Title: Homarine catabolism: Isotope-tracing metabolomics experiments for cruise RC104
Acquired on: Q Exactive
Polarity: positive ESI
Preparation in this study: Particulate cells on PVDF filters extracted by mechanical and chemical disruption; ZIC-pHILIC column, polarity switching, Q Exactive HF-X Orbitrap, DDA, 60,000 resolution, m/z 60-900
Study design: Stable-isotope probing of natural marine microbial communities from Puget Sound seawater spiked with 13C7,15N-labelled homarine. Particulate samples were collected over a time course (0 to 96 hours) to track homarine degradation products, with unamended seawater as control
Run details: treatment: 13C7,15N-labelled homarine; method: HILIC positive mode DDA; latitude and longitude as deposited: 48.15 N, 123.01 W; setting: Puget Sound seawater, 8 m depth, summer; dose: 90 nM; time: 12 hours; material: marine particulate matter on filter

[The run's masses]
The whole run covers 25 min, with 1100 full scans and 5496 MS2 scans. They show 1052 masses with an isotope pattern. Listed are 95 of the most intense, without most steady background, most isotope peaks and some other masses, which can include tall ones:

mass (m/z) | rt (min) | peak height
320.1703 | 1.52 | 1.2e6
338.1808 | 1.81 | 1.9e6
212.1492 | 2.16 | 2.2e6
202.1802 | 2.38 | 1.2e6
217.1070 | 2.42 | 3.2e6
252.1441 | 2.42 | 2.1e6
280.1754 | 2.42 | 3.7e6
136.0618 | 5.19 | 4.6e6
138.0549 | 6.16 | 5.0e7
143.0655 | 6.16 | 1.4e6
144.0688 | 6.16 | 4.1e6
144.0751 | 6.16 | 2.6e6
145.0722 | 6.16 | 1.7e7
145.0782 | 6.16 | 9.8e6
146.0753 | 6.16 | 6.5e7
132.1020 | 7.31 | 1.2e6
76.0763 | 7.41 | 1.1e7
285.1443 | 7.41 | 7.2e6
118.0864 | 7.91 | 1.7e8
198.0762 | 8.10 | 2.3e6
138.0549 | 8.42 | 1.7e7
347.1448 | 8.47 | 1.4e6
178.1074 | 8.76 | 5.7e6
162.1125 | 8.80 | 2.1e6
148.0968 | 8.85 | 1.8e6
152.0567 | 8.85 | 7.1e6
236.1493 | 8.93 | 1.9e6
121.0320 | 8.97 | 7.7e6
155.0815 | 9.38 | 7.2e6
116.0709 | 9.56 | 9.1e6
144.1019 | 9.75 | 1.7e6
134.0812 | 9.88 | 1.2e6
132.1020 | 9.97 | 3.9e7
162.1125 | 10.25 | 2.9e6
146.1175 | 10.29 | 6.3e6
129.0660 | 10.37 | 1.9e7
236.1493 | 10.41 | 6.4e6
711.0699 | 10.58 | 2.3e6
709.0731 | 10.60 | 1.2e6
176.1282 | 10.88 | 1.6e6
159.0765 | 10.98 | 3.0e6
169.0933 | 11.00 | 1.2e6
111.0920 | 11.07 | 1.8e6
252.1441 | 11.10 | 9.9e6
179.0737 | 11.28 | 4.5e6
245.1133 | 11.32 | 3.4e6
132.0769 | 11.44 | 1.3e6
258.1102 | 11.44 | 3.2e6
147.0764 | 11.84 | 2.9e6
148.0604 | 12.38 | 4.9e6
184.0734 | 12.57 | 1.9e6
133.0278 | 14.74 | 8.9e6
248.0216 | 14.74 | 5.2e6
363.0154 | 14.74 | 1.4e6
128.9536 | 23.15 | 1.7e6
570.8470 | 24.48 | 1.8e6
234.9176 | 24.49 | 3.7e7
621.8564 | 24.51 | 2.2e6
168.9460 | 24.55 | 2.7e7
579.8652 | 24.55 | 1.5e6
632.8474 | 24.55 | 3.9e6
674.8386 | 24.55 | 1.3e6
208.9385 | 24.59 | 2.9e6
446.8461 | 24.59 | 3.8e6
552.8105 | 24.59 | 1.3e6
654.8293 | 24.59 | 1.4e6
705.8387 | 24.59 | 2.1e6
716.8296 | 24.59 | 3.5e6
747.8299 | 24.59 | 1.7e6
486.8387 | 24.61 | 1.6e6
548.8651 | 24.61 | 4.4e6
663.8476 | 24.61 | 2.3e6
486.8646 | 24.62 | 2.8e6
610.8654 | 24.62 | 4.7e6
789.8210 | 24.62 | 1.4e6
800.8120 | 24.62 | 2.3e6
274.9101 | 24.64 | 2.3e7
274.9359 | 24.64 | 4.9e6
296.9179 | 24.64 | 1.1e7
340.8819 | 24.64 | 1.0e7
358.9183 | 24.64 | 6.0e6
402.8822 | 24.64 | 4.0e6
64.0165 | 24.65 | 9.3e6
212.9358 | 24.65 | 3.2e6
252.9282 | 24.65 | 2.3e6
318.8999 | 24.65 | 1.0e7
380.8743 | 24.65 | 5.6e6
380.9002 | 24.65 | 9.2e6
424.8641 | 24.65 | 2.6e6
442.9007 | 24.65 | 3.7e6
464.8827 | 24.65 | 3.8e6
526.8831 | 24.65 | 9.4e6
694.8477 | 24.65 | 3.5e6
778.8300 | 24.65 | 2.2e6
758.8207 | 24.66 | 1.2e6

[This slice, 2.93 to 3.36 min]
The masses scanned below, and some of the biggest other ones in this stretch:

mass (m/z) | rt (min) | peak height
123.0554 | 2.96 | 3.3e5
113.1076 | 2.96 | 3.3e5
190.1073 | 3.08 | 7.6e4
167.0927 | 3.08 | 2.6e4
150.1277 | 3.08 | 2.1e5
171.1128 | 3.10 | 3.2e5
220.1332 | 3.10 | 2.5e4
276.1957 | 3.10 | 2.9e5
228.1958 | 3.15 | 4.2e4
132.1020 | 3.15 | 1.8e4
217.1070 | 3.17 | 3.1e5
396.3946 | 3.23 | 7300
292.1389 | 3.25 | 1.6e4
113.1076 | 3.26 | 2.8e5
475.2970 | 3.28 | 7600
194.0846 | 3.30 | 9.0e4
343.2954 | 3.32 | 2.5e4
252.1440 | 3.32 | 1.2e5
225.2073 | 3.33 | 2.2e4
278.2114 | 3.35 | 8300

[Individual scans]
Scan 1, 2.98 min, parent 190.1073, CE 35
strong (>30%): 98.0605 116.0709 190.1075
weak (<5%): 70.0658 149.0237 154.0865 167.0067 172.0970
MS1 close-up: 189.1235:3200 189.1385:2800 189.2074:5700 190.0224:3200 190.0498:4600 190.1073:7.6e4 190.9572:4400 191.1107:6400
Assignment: The ion is C8H16NO4+. (p = 1.00). Class: Carboxylic acids and derivatives.
Peak assignments:
  m/z 70.0658 C4H8N+
  m/z 98.0605 C5H8NO+ (loss of C3H8O3)
  m/z 116.0709 C5H10NO2+ (loss of C3H6O2)
  m/z 190.1075 precursor

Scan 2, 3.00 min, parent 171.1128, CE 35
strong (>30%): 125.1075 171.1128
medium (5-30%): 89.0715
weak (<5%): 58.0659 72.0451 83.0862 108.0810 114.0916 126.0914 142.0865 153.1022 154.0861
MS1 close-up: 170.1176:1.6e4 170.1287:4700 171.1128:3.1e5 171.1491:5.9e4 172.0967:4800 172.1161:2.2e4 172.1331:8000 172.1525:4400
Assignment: C8H15N2O2+; most likely C8H14N2O2 as [M+H]+. No structure assigned. (p = 0.85). Class: Carboxylic acids and derivatives.
Peak assignments:
  m/z 72.0451 C3H6NO+ (loss of C5H9NO)
  m/z 89.0715 C3H9N2O+ (loss of C5H6O)
  m/z 125.1075 C7H13N2+ (loss of CH2O2)
  m/z 171.1128 precursor

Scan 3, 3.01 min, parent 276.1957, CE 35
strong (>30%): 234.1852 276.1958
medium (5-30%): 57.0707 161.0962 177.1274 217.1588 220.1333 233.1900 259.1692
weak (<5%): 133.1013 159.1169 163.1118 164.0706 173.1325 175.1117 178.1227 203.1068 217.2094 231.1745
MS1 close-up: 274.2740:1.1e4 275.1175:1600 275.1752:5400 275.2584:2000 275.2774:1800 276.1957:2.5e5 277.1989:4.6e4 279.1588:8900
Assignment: The ion is C17H26NO2+. (p = 0.93).
Peak assignments:
  m/z 57.0707 C4H9+
  m/z 161.0962 C11H13O+
  m/z 177.1274 C12H17O+ (loss of C5H9NO)
  m/z 203.1068 C13H15O2+ (loss of C4H11N)
  m/z 217.1588 C15H21O+ (loss of C2H5NO)
  m/z 220.1333 C13H18NO2+ (loss of C4H8)
  m/z 233.1900 C16H25O+ (loss of HNCO)
  m/z 234.1852 C15H24NO+ (loss of C2H2O)
  m/z 259.1692 C17H23O2+ (loss of NH3)
  m/z 276.1958 precursor
Structure candidates for C17H25NO2 [M+H]+, most likely first:
  CC(C)(C)c1cc(C2CC(=O)N2)cc(C(C)(C)C)c1O (in silico) 10%
  3-(3,5-ditert-butyl-2-hydroxyphenyl)prop-2-enamide, CC(C)(C)c1cc(C=CC(N)=O)c(O)c(C(C)(C)C)c1 3%
  something else 87%

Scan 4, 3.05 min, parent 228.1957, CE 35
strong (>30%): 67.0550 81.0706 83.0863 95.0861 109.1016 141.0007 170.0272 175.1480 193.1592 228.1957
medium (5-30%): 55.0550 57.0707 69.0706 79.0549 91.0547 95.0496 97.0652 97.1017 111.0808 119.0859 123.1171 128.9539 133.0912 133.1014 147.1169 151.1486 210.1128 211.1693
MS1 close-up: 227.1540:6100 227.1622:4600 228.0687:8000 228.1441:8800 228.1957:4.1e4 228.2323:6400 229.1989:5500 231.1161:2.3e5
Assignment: The ion is C13H26NO2+. (p = 1.00).
Peak assignments:
  m/z 55.0550 C4H7+
  m/z 57.0707 C4H9+
  m/z 67.0550 C5H7+
  m/z 69.0706 C5H9+
  m/z 79.0549 C6H7+
  m/z 81.0706 C6H9+
  m/z 83.0863 C6H11+
  m/z 91.0547 C7H7+
  m/z 95.0496 C6H7O+
  m/z 95.0861 C7H11+
  m/z 97.0652 C6H9O+
  m/z 97.1017 C7H13+
  m/z 109.1016 C8H13+
  m/z 111.0808 C7H11O+
  m/z 119.0859 C9H11+
  m/z 123.1171 C9H15+
  m/z 133.1014 C10H13+
  m/z 147.1169 C11H15+
  m/z 151.1486 C11H19+ (loss of C2H7NO2)
  m/z 175.1480 C13H19+ (loss of 2 H2O + NH3)
  m/z 193.1592 C13H21O+ (loss of H2O + NH3)
  m/z 211.1693 C13H23O2+ (loss of NH3)
  m/z 228.1957 precursor

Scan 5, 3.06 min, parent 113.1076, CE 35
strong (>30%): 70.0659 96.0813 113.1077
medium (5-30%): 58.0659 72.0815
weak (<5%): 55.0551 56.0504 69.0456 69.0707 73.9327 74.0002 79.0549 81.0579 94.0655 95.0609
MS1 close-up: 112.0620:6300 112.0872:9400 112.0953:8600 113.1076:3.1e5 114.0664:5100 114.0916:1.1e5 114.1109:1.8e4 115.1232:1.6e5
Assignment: C6H13N2+; most likely C6H12N2 as [M+H]+. No structure assigned. (p = 0.96).
Peak assignments:
  m/z 56.0504 C3H6N+ (loss of C3H7N)
  m/z 58.0659 C3H8N+ (loss of C3H5N)
  m/z 70.0659 C4H8N+ (loss of C2H5N)
  m/z 72.0815 C4H10N+ (loss of C2H3N)
  m/z 96.0813 C6H10N+ (loss of NH3)
  m/z 113.1077 precursor

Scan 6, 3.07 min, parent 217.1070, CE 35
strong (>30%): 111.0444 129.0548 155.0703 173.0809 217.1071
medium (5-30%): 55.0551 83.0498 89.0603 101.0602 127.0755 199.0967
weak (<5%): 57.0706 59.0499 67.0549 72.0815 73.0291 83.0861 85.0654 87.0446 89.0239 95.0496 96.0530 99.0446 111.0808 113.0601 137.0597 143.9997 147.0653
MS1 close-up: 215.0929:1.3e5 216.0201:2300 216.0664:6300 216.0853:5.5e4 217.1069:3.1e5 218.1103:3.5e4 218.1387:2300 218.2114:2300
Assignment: The ion is C10H17O5+. (p = 0.99).
Peak assignments:
  m/z 55.0551 C4H7+
  m/z 83.0498 C5H7O+
  m/z 85.0654 C5H9O+
  m/z 89.0603 C4H9O2+
  m/z 101.0602 C5H9O2+
  m/z 111.0444 C6H7O2+
  m/z 127.0755 C7H11O2+ (loss of C3H6O3)
  m/z 129.0548 C6H9O3+ (loss of C4H8O2)
  m/z 155.0703 C8H11O3+ (loss of C2H6O2)
  m/z 173.0809 C8H13O4+ (loss of C2H4O)
  m/z 199.0967 C10H15O4+ (loss of H2O)
  m/z 217.1071 precursor

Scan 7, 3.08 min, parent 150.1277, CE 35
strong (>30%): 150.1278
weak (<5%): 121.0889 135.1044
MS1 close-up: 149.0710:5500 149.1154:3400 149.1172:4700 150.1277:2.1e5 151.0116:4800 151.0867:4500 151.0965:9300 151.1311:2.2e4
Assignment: The ion is C10H16N+. (p = 1.00).
Peak assignments:
  m/z 121.0889 C8H11N+•
  m/z 135.1044 C9H13N+•
  m/z 150.1278 precursor

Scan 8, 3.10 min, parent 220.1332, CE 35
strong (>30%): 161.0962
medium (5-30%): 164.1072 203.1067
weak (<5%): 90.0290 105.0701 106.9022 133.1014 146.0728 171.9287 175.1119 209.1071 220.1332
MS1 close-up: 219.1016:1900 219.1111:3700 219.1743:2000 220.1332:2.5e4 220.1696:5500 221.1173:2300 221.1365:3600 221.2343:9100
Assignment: The ion is C13H18NO2+. (p = 0.98).
Peak assignments:
  m/z 161.0962 C11H13O+ (loss of C2H5NO)
  m/z 164.1072 C10H14NO+ (loss of C3H4O)
  m/z 203.1067 C13H15O2+ (loss of NH3)
  m/z 220.1332 precursor

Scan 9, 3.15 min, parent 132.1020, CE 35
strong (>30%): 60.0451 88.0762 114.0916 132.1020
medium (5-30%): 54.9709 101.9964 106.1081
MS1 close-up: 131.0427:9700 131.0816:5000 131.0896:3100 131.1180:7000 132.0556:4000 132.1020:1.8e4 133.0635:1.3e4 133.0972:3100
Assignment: C6H14NO2+; most likely C6H13NO2 as [M+H]+. No structure assigned. (p = 0.96).
Peak assignments:
  m/z 60.0451 C2H6NO+ (loss of C4H8O)
  m/z 88.0762 C4H10NO+ (loss of C2H4O)
  m/z 114.0916 C6H12NO+ (loss of H2O)
  m/z 132.1020 precursor
Structure candidates, most likely first:
  4-(2-Hydroxyethyl)morpholine, OCCN1CCOCC1 as [M+H]+ 43%
  6-hydroxyhex-4-en-2-one, CC(=O)CC=CCO as [M+NH4]+ 4%
  something else 53%

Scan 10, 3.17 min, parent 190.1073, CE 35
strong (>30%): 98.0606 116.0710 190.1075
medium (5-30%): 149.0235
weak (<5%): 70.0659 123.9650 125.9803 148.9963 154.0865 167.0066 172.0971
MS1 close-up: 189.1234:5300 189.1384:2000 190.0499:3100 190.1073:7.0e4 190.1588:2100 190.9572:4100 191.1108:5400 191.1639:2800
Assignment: The ion is C8H16NO4+. (p = 1.00). Class: Carboxylic acids and derivatives.
Peak assignments:
  m/z 70.0659 C4H8N+
  m/z 98.0606 C5H8NO+ (loss of C3H8O3)
  m/z 116.0710 C5H10NO2+ (loss of C3H6O2)
  m/z 190.1075 precursor

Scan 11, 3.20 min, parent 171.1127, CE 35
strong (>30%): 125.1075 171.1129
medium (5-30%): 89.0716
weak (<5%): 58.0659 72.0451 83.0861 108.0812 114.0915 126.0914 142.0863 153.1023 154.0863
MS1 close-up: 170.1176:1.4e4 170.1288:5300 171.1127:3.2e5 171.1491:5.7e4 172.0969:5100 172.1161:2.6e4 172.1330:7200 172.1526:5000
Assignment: C8H15N2O2+; most likely C8H14N2O2 as [M+H]+. No structure assigned. (p = 0.85). Class: Carboxylic acids and derivatives.
Peak assignments:
  m/z 72.0451 C3H6NO+ (loss of C5H9NO)
  m/z 89.0716 C3H9N2O+ (loss of C5H6O)
  m/z 125.1075 C7H13N2+ (loss of CH2O2)
  m/z 171.1129 precursor

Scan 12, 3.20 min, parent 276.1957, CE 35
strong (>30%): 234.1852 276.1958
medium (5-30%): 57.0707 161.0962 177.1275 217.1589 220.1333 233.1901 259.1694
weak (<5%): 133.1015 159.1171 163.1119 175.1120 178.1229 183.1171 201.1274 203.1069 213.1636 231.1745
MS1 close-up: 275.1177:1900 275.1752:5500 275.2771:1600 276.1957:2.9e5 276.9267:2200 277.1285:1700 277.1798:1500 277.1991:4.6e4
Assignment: The ion is C17H26NO2+. (p = 0.93).
Peak assignments:
  m/z 57.0707 C4H9+
  m/z 161.0962 C11H13O+
  m/z 177.1275 C12H17O+ (loss of C5H9NO)
  m/z 203.1069 C13H15O2+ (loss of C4H11N)
  m/z 217.1589 C15H21O+ (loss of C2H5NO)
  m/z 220.1333 C13H18NO2+ (loss of C4H8)
  m/z 233.1901 C16H25O+ (loss of HNCO)
  m/z 234.1852 C15H24NO+ (loss of C2H2O)
  m/z 259.1694 C17H23O2+ (loss of NH3)
  m/z 276.1958 precursor
Structure candidates for C17H25NO2 [M+H]+, most likely first:
  CC(C)(C)c1cc(C2CC(=O)N2)cc(C(C)(C)C)c1O (in silico) 10%
  3-(3,5-ditert-butyl-2-hydroxyphenyl)prop-2-enamide, CC(C)(C)c1cc(C=CC(N)=O)c(O)c(C(C)(C)C)c1 3%
  something else 87%

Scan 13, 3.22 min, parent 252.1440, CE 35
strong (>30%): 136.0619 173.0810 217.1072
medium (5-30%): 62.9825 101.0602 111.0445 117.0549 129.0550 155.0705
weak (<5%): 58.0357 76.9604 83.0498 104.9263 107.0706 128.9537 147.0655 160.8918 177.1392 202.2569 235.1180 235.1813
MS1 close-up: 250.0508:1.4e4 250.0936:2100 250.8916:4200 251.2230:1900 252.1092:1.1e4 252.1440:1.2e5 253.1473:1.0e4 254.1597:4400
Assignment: The ion is C10H22NO6+. This ion alone may not settle the call. (p = 0.98).
Peak assignments:
  m/z 101.0602 C5H9O2+
  m/z 111.0445 C6H7O2+
  m/z 117.0549 C5H9O3+
  m/z 129.0550 C6H9O3+
  m/z 147.0655 C6H11O4+
  m/z 155.0705 C8H11O3+
  m/z 173.0810 C8H13O4+
  m/z 217.1072 C10H17O5+ (loss of H2O + NH3)

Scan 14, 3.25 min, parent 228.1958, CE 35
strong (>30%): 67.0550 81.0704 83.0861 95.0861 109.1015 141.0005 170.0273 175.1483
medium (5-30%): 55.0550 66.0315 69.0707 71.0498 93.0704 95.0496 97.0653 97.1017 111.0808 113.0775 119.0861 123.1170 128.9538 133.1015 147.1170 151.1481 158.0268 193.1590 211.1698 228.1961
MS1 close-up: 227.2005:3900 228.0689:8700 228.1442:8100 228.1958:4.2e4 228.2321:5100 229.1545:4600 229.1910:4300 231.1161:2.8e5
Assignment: The ion is C13H26NO2+. (p = 1.00).
Peak assignments:
  m/z 55.0550 C4H7+
  m/z 67.0550 C5H7+
  m/z 69.0707 C5H9+
  m/z 71.0498 C4H7O+
  m/z 81.0704 C6H9+
  m/z 83.0861 C6H11+
  m/z 93.0704 C7H9+
  m/z 95.0496 C6H7O+
  m/z 95.0861 C7H11+
  m/z 97.0653 C6H9O+
  m/z 97.1017 C7H13+
  m/z 109.1015 C8H13+
  m/z 111.0808 C7H11O+
  m/z 119.0861 C9H11+
  m/z 123.1170 C9H15+
  m/z 133.1015 C10H13+
  m/z 147.1170 C11H15+
  m/z 151.1481 C11H19+ (loss of C2H7NO2)
  m/z 175.1483 C13H19+ (loss of 2 H2O + NH3)
  m/z 193.1590 C13H21O+ (loss of H2O + NH3)
  m/z 211.1698 C13H23O2+ (loss of NH3)
  m/z 228.1961 precursor

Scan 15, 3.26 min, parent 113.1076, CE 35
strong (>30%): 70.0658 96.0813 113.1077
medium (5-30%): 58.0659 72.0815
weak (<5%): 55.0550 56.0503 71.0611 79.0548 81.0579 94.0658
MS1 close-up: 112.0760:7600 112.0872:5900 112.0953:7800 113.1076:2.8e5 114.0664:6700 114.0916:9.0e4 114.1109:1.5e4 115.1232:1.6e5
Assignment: C6H13N2+; most likely C6H12N2 as [M+H]+. No structure assigned. (p = 0.96).
Peak assignments:
  m/z 56.0503 C3H6N+ (loss of C3H7N)
  m/z 58.0659 C3H8N+ (loss of C3H5N)
  m/z 70.0658 C4H8N+ (loss of C2H5N)
  m/z 72.0815 C4H10N+ (loss of C2H3N)
  m/z 96.0813 C6H10N+ (loss of NH3)
  m/z 113.1077 precursor

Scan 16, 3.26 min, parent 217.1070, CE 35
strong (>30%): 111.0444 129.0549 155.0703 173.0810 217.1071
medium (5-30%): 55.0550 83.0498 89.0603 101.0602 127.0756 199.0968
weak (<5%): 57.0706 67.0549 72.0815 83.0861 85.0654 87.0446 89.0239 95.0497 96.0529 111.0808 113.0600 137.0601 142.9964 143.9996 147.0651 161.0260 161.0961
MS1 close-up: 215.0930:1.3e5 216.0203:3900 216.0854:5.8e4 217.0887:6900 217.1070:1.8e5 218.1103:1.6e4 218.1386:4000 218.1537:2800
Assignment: The ion is C10H17O5+. (p = 0.99).
Peak assignments:
  m/z 55.0550 C4H7+
  m/z 83.0498 C5H7O+
  m/z 89.0603 C4H9O2+
  m/z 101.0602 C5H9O2+
  m/z 111.0444 C6H7O2+
  m/z 113.0600 C6H9O2+
  m/z 127.0756 C7H11O2+ (loss of C3H6O3)
  m/z 129.0549 C6H9O3+ (loss of C4H8O2)
  m/z 155.0703 C8H11O3+ (loss of C2H6O2)
  m/z 173.0810 C8H13O4+ (loss of C2H4O)
  m/z 199.0968 C10H15O4+ (loss of H2O)
  m/z 217.1071 precursor

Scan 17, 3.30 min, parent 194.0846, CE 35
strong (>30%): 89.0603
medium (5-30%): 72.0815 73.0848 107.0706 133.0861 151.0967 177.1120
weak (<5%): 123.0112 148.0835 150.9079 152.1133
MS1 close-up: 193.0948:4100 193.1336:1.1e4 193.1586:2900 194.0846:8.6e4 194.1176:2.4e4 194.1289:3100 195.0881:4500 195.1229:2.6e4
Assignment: The ion is C7H16NO3S+. (p = 0.90).
Peak assignments:
  m/z 72.0815 C4H10N+
  m/z 89.0603 C4H9O2+
  m/z 107.0706 C4H11O3+ (loss of C3H5NS)
  m/z 133.0861 C6H13O3+ (loss of CH3NS)

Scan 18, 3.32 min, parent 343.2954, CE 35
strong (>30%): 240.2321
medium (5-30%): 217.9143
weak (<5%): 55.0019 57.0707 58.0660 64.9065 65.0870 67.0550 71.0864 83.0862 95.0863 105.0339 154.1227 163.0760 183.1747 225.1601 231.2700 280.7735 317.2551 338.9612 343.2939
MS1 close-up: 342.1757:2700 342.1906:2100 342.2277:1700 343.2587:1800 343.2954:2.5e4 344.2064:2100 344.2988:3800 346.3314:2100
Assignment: The ion is C19H39N2O3+. (p = 1.00). Class: Carboxylic acids and derivatives.
Peak assignments:
  m/z 240.2321 C15H30NO+
  m/z 343.2939 precursor

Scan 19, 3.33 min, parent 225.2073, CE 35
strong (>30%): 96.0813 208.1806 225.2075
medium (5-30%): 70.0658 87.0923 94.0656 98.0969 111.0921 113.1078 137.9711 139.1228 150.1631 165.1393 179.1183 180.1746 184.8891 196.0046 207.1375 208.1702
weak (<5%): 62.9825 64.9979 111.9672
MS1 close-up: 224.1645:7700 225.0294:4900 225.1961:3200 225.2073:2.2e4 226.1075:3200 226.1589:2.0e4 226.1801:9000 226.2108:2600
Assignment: C12H25N4+; most likely C12H24N4 as [M+H]+. No structure assigned. (p = 0.90).
Peak assignments:
  m/z 70.0658 C4H8N+
  m/z 87.0923 C4H11N2+
  m/z 94.0656 C6H8N+
  m/z 96.0813 C6H10N+
  m/z 98.0969 C6H12N+
  m/z 111.0921 C6H11N2+
  m/z 113.1078 C6H13N2+
  m/z 139.1228 C8H15N2+ (loss of C4H10N2)
  m/z 165.1393 C10H17N2+ (loss of C2H8N2)
  m/z 208.1806 C12H22N3+ (loss of NH3)
  m/z 225.2075 precursor
Structure candidates for C12H24N4 [M+H]+, most likely first:
  CC1CC2NC(C)NC3NC(C)CC(N1)C23 14%
  5,12-dimethyl-1,4,8,11-tetrazacyclotetradeca-4,11-diene, CC1=NCCNCCC(C)=NCCNCC1 10%
  CC1CC2NC(C)CC3NC(C)CC(N1)N32 4%
  something else 72%

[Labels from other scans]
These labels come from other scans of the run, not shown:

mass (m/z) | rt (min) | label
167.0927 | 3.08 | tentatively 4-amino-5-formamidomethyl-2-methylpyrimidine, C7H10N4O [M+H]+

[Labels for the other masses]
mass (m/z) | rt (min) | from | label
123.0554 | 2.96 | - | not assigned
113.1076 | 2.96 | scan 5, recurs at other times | probably C6H12N2 [M+H]+ (perhaps background, or a peak's tail)
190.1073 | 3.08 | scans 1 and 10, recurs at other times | C8H16NO4+ (perhaps background, or a peak's tail)
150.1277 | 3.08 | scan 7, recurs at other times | C10H16N+ (perhaps background, or a peak's tail)
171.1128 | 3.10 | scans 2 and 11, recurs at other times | probably C8H14N2O2 [M+H]+ (perhaps background, or a peak's tail)
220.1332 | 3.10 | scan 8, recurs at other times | C13H18NO2+ (perhaps background, or a peak's tail)
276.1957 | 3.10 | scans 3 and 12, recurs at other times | C17H26NO2+ (perhaps background, or a peak's tail)
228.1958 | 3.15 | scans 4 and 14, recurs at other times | C13H26NO2+ (perhaps background, or a peak's tail)
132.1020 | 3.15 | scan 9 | probably C6H13NO2 [M+H]+
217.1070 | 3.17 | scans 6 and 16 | C10H17O5+
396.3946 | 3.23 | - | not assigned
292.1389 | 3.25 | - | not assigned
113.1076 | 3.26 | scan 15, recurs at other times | probably C6H12N2 [M+H]+ (perhaps background, or a peak's tail)
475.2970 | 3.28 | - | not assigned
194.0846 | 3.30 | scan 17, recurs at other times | C7H16NO3S+ (perhaps background, or a peak's tail)
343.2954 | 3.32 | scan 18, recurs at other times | C19H39N2O3+ (perhaps background, or a peak's tail)
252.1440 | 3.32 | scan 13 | probably C10H22NO6+
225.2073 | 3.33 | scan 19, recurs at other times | probably C12H24N4 [M+H]+ (perhaps background, or a peak's tail)
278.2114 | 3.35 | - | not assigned